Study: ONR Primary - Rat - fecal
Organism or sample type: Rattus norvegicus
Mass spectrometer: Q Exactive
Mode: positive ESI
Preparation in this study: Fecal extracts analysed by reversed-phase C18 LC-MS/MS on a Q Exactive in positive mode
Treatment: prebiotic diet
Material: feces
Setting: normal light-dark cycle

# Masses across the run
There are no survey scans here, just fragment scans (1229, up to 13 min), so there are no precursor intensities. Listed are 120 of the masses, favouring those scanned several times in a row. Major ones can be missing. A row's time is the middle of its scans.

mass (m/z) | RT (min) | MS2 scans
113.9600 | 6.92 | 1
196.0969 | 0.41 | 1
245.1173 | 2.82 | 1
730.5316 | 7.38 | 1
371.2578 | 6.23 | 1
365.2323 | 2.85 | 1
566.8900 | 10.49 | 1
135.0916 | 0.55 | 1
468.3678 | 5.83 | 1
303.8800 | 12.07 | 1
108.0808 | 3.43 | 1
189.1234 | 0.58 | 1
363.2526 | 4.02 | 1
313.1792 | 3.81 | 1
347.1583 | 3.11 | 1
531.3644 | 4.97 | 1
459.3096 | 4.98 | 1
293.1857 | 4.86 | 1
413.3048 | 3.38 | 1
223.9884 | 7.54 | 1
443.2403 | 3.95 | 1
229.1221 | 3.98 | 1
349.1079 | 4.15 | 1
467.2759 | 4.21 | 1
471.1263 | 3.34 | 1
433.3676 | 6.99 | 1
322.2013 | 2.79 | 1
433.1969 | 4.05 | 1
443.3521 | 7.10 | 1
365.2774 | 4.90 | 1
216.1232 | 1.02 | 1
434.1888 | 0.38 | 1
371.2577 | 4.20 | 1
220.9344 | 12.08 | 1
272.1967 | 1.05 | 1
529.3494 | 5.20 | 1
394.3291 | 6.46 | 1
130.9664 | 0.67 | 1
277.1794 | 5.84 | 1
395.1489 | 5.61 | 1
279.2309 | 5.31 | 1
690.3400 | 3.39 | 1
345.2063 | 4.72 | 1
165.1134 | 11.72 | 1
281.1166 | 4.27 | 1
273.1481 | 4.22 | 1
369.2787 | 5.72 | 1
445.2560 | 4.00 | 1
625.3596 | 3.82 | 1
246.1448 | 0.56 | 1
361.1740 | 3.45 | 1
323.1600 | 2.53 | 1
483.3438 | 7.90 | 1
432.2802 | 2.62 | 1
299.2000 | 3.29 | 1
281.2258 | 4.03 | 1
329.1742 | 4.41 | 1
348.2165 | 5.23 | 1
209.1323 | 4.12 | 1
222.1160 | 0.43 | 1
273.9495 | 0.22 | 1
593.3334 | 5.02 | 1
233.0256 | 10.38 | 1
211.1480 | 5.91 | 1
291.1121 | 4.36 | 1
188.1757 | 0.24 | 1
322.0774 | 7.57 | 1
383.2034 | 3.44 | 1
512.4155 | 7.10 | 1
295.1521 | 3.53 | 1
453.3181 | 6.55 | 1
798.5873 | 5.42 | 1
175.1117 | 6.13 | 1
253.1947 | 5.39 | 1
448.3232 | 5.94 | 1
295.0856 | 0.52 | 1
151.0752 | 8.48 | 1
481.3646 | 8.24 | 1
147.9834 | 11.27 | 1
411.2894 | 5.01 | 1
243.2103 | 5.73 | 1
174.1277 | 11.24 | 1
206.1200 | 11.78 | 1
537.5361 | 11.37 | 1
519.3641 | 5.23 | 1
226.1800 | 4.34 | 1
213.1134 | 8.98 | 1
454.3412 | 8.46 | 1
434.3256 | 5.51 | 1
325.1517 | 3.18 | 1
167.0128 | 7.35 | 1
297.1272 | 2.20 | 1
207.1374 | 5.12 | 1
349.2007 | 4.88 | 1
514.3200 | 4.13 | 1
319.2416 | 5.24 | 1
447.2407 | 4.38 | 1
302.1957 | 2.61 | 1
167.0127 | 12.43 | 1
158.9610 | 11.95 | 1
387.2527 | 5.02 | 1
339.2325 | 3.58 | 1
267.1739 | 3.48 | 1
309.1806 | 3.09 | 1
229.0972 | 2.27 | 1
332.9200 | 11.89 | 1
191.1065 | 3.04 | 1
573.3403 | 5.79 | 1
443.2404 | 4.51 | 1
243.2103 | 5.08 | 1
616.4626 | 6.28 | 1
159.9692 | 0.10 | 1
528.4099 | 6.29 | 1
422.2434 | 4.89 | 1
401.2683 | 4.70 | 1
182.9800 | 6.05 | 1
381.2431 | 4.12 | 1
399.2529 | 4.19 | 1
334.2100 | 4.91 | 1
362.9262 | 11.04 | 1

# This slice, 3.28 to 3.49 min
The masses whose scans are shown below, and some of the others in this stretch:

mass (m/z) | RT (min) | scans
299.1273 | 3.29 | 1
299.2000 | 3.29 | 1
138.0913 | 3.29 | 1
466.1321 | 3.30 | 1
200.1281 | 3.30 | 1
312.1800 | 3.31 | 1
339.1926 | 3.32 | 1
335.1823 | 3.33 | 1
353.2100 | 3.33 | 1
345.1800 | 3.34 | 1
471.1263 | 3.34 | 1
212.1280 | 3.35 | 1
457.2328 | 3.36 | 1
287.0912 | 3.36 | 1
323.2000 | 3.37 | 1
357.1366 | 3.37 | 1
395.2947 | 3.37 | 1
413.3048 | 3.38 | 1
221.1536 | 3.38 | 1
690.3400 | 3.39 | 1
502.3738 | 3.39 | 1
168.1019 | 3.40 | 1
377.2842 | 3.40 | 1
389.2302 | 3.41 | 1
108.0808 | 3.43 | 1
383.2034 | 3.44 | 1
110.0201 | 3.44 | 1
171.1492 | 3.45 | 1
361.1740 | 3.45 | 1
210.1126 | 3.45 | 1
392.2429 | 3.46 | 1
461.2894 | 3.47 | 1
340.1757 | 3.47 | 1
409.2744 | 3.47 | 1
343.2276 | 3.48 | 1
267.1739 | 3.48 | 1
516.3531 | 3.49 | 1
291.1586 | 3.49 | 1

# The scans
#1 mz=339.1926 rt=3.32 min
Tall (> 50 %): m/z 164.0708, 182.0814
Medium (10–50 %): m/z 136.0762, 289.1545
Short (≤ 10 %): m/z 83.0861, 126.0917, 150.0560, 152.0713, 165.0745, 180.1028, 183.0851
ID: Composition C20H28NaO3+; not identified further. This ion alone may not settle the call. Much of the strong signal is not assigned to this ion.

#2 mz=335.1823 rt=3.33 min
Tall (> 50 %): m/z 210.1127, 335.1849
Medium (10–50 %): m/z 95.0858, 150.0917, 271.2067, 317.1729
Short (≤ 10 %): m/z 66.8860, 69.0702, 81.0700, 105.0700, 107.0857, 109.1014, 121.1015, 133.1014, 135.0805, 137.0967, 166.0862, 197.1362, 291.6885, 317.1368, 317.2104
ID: Tentative composition C17H28NaO5+. This scan alone may not settle the call.

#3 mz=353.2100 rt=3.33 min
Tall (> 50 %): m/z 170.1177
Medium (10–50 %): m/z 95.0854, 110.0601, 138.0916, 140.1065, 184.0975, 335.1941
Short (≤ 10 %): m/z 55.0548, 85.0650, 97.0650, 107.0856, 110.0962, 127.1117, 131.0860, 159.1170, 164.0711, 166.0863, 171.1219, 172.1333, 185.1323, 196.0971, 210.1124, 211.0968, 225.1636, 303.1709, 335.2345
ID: Tentative composition C21H30NaO3+. This ion alone may not settle the call. Much of the strong signal is not assigned to this ion.

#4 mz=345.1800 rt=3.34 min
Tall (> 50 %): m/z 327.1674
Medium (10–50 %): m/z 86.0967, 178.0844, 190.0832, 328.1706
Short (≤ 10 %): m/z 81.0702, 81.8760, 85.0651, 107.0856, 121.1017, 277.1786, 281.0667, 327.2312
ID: By mass alone: 121.1017 C9H13+, 107.0856 C8H11+, 86.0967 C5H12N+, 85.0651 C5H9O+, 81.0702 C6H9+. Possible markers: 86.0967 (leucine or isoleucine immonium). No formula scored well. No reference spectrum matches.

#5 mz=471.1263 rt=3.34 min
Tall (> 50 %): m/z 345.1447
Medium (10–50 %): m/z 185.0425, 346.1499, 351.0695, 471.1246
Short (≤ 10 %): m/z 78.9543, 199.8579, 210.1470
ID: Composition C22H24NaO10+; not identified further.

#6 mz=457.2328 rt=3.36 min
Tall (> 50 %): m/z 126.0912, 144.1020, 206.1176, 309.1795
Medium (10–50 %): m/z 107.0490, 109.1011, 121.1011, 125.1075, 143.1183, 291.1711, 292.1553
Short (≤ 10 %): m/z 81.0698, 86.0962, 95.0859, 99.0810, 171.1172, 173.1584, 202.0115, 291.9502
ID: Tentative composition C25H33N2O6+. (p = 0.50).
Possible structures for C25H32N2O6 [M+H]+ (probability):
  O=C(O)CCCN(CCCNC(=O)CCc1ccc(O)cc1)C(=O)CCc1ccc(O)cc1 (in silico), p=0.12
  none of these, p=0.88
Fragment ions:
  m/z 292.1553 C16H22NO4+ loss of C9H11NO2
  m/z 291.1711 C16H23N2O3+ loss of C9H10O3
  m/z 206.1176 C12H16NO2+
  m/z 171.1172 C13H15+
  m/z 144.1020 C7H14NO2+
  m/z 143.1183 C7H15N2O+
  m/z 126.0912 C7H12NO+
  m/z 125.1075 C7H13N2+
  m/z 121.1011 C9H13+
  m/z 109.1011 C8H13+
  m/z 107.0490 C7H7O+
  m/z 99.0810 C6H11O+
  m/z 95.0859 C7H11+
  m/z 86.0962 C5H12N+
  m/z 81.0698 C6H9+

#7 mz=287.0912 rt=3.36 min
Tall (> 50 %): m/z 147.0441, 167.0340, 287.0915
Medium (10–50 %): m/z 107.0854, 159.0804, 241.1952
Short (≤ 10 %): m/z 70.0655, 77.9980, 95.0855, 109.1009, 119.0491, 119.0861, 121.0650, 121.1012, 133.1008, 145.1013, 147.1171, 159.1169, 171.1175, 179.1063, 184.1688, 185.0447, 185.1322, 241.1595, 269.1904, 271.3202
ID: [M+H]+ of C16H14O5; best candidate, uncertain: Sakuranetin, COc1cc(O)c2c(c1)OC(c1ccc(O)cc1)CC2=O. (p = 0.70).
Possible structures for C16H14O5 [M+H]+ (probability):
  Sakuranetin, COc1cc(O)c2c(c1)OC(c1ccc(O)cc1)CC2=O, p=0.70
  none of these, p=0.30
Fragment ions:
  m/z 287.0915 precursor
  m/z 185.0447 C8H9O5+ loss of C8H6
  m/z 167.0340 C8H7O4+ loss of C8H8O
  m/z 159.0804 C11H11O+ loss of C5H4O4
  m/z 147.0441 C9H7O2+ loss of C7H8O3
  m/z 119.0491 C8H7O+ loss of C8H8O4
  m/z 107.0854 C8H11+ loss of C8H4O5

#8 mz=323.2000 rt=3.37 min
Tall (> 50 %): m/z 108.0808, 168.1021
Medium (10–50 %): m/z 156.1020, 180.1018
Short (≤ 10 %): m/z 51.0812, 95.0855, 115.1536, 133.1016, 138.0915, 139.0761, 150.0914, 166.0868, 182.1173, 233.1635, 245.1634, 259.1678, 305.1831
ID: By mass alone: 108.0808 C7H10N+. No formula scored well. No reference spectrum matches.

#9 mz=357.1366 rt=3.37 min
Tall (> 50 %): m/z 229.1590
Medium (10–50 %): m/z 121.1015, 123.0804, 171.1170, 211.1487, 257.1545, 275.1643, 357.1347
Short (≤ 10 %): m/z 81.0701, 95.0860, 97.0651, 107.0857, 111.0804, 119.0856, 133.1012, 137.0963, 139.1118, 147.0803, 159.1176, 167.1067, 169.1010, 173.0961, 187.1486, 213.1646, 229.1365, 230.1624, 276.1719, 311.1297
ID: Ion C17H25O6S+, likely [M+H]+ of C17H24O6S; structure open. (p = 0.72).
Fragment ions:
  m/z 357.1347 precursor
  m/z 275.1643 C17H23O3+ loss of H2O3S
  m/z 257.1545 C17H21O2+
  m/z 229.1590 C16H21O+ loss of CH4O5S
  m/z 213.1646 C16H21+ loss of CH4O6S
  m/z 211.1487 C16H19+
  m/z 187.1486 C14H19+ loss of C3H6O6S
  m/z 173.0961 C12H13O+ loss of C5H12O5S
  m/z 171.1170 C13H15+ loss of C4H10O6S
  m/z 169.1010 C13H13+
  m/z 167.1067 C10H15O2+ loss of C7H10O4S
  m/z 147.0803 C10H11O+
  m/z 139.1118 C9H15O+
  m/z 133.1012 C10H13+
  m/z 123.0804 C8H11O+
  m/z 121.1015 C9H13+
  m/z 119.0856 C9H11+
  m/z 107.0857 C8H11+
  m/z 97.0651 C6H9O+
  m/z 95.0860 C7H11+

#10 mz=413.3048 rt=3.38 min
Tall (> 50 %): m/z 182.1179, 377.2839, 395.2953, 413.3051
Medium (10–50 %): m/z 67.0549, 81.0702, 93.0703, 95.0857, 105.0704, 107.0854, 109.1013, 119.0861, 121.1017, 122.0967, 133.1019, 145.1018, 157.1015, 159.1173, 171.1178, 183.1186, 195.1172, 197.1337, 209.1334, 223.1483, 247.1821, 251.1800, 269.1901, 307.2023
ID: Ion C27H41O3+, likely [M+H-2H2O]+ of C27H44O5; structure open. (p = 0.75).
Fragment ions:
  m/z 413.3051 precursor
  m/z 395.2953 C27H39O2+ loss of H2O
  m/z 377.2839 C27H37O+ loss of 2 H2O
  m/z 269.1901 C19H25O+ loss of C8H16O2
  m/z 251.1800 C19H23+ loss of C8H18O3
  m/z 223.1483 C17H19+ loss of C10H22O3
  m/z 209.1334 C16H17+
  m/z 195.1172 C15H15+
  m/z 171.1178 C13H15+
  m/z 159.1173 C12H15+
  m/z 157.1015 C12H13+
  m/z 145.1018 C11H13+
  m/z 133.1019 C10H13+
  m/z 121.1017 C9H13+
  m/z 119.0861 C9H11+
  m/z 109.1013 C8H13+
  m/z 107.0854 C8H11+
  m/z 105.0704 C8H9+
  m/z 95.0857 C7H11+
  m/z 93.0703 C7H9+
  m/z 81.0702 C6H9+
  m/z 67.0549 C5H7+

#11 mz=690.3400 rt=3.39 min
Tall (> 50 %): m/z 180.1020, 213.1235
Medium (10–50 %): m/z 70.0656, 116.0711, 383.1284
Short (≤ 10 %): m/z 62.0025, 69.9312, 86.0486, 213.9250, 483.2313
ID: Ion C30H52N5O11S+, likely [M+H]+ of C30H51N5O11S; structure open. This scan alone may not settle the call. (p = 0.80).
Possible structures for C30H51N5O11S [M+H]+ (probability):
  CSCCC(NCC(=O)C(O)C(O)C(O)CO)C(=O)NC(C)C(=O)NC(CC(C)C)C(=O)N1CCCC1C(=O)N1CCCC1C(=O)O (in silico), p=0.15
  none of these, p=0.85
Fragment ions:
  m/z 213.1235 C10H17N2O3+
  m/z 180.1020 C10H14NO2+
  m/z 116.0711 C5H10NO2+
  m/z 70.0656 C4H8N+

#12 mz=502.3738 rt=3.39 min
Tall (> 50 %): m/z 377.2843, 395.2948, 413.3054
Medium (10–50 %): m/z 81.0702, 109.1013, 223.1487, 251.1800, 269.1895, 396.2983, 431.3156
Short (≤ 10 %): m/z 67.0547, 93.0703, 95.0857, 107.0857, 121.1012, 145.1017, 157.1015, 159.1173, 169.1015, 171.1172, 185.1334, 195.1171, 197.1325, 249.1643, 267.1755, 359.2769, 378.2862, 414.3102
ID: Ion C27H52NO7+, likely [M+NH4]+ of C27H48O7; structure open. Much of the strong signal is not assigned to this ion.

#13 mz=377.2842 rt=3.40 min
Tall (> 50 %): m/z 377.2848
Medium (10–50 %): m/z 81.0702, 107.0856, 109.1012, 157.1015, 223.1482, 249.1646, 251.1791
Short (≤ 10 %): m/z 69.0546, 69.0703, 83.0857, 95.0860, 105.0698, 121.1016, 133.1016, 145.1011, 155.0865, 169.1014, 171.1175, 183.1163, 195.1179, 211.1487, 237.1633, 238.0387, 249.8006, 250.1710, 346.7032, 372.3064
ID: Ion C27H37O+, likely [M+H-2H2O]+ of C27H40O3; structure open. (p = 0.89).
Possible structures for C27H40O3 [M+H-2H2O]+ (probability):
  Calcipotriol, C=C1C(=CC=C2CCCC3(C)C2CCC3C(C)C=CC(O)C2CC2)CC(O)CC1O, p=0.47
  CC(C=CC(O)C1CC1)C1CCC2C1(C)CCCC21C2CC3=C(CC(O)CC3O)C21, p=0.03
  none of these, p=0.50
Fragment ions:
  m/z 377.2848 precursor
  m/z 251.1791 C19H23+ loss of C8H14O
  m/z 250.1710 C19H22+•
  m/z 249.1646 C19H21+ loss of C8H16O
  m/z 237.1633 C18H21+ loss of C9H16O
  m/z 223.1482 C17H19+ loss of C10H18O
  m/z 211.1487 C16H19+ loss of C11H18O
  m/z 195.1179 C15H15+ loss of C12H22O
  m/z 183.1163 C14H15+ loss of C13H22O
  m/z 171.1175 C13H15+
  m/z 169.1014 C13H13+
  m/z 157.1015 C12H13+
  m/z 155.0865 C12H11+
  m/z 145.1011 C11H13+
  m/z 133.1016 C10H13+
  m/z 121.1016 C9H13+
  m/z 109.1012 C8H13+
  m/z 107.0856 C8H11+
  m/z 105.0698 C8H9+
  m/z 95.0860 C7H11+
  m/z 83.0857 C6H11+
  m/z 81.0702 C6H9+
  m/z 69.0703 C5H9+

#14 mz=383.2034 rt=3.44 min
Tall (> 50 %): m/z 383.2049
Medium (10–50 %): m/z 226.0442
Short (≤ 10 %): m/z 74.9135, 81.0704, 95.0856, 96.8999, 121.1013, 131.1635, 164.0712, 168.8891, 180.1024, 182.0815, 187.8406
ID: Tentative composition C18H32NaO7+. This scan alone may not settle the call. (p = 0.70).
Fragment ions:
  m/z 383.2049 precursor
  m/z 121.1013 C9H13+
  m/z 95.0856 C7H11+
  m/z 81.0704 C6H9+

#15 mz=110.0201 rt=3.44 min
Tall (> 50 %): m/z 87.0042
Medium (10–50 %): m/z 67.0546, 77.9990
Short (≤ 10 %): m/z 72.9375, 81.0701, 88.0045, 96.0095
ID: Reads as inorganic or metal-containing ion. This scan alone may not settle the call. (p = 0.90)

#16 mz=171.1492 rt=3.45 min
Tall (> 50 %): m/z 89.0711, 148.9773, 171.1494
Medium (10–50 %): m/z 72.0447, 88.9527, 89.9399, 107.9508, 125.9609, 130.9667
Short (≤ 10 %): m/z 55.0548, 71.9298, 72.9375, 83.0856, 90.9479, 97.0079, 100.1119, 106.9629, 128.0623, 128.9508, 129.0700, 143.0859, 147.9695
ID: Tentative composition C9H19N2O+.

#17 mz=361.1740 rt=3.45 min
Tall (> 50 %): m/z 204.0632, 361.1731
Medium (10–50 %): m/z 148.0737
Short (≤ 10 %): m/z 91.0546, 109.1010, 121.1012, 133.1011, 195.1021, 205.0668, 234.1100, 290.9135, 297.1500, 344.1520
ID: Tentative composition C17H26N2NaO5+. This scan alone may not settle the call. (p = 0.84).
Fragment ions:
  m/z 361.1731 precursor
  m/z 204.0632 C9H11NNaO3+ loss of C8H15NO2
  m/z 148.0737 C7H11NNaO+

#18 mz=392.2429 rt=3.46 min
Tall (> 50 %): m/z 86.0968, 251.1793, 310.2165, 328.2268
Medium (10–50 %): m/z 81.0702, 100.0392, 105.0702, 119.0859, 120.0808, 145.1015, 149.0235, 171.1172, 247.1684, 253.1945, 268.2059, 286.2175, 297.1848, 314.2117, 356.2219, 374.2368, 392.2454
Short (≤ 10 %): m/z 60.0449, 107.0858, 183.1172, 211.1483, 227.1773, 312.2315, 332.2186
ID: Ion C22H34NO5+, likely [M+H]+ of C22H33NO5; structure open. (p = 0.89).
Fragment ions:
  m/z 392.2454 precursor
  m/z 356.2219 C22H30NO3+ loss of 2 H2O
  m/z 328.2268 C21H30NO2+ loss of CH2O2 + H2O
  m/z 314.2117 C20H28NO2+ loss of C2H6O3
  m/z 312.2315 C21H30NO+ loss of CH4O4
  m/z 310.2165 C21H28NO+
  m/z 297.1848 C20H25O2+
  m/z 286.2175 C19H28NO+ loss of C3H6O4
  m/z 268.2059 C19H26N+ loss of C3H8O5
  m/z 253.1945 C19H25+ loss of C3H9NO5
  m/z 251.1793 C19H23+
  m/z 247.1684 C16H23O2+ loss of C6H11NO3
  m/z 211.1483 C16H19+ loss of C6H15NO5
  m/z 183.1172 C14H15+
  m/z 171.1172 C13H15+
  m/z 149.0235 C8H5O3+
  m/z 145.1015 C11H13+
  m/z 120.0808 C8H10N+
  m/z 119.0859 C9H11+
  m/z 107.0858 C8H11+
  m/z 105.0702 C8H9+
  m/z 100.0392 C4H6NO2+
  m/z 86.0968 C5H12N+
  m/z 81.0702 C6H9+
  m/z 60.0449 C2H6NO+

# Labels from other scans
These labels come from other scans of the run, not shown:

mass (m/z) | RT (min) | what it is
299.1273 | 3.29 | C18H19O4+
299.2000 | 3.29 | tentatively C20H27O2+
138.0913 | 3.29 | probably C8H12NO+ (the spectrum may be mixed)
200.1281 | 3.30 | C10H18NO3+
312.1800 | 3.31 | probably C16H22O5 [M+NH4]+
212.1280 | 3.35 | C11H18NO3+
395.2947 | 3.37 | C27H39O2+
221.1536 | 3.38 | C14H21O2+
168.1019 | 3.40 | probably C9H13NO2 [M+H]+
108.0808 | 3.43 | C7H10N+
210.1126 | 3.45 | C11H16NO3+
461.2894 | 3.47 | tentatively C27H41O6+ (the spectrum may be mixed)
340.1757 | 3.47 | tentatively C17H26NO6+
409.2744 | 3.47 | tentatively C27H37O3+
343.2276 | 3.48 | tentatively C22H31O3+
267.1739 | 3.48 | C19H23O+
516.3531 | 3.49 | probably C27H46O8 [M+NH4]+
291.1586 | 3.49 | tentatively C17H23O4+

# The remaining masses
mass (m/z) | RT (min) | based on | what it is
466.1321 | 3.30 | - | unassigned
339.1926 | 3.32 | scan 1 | probably C20H28NaO3+ (the spectrum may be mixed)
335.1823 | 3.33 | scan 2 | tentatively C17H28NaO5+
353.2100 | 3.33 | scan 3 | tentatively C21H30NaO3+ (the spectrum may be mixed)
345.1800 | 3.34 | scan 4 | unassigned
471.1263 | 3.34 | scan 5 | probably C22H24NaO10+
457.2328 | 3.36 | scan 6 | tentatively C25H33N2O6+
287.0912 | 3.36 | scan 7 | tentatively Sakuranetin, C16H14O5 [M+H]+
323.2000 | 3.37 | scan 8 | unassigned
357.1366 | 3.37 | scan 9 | probably C17H24O6S [M+H]+
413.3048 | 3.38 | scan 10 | probably C27H44O5 [M+H-2H2O]+
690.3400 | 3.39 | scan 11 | probably C30H51N5O11S [M+H]+
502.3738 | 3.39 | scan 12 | probably C27H48O7 [M+NH4]+ (the spectrum may be mixed)
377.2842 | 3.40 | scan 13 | probably C27H40O3 [M+H-2H2O]+
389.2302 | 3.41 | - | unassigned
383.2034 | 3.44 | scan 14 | tentatively C18H32NaO7+
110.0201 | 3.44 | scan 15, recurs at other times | probably an inorganic or metal-containing ion (perhaps background, or a peak's tail)
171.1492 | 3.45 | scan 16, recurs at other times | tentatively C9H19N2O+ (perhaps background, or a peak's tail)
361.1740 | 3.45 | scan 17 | tentatively C17H26N2NaO5+
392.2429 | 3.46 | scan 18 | probably C22H33NO5 [M+H]+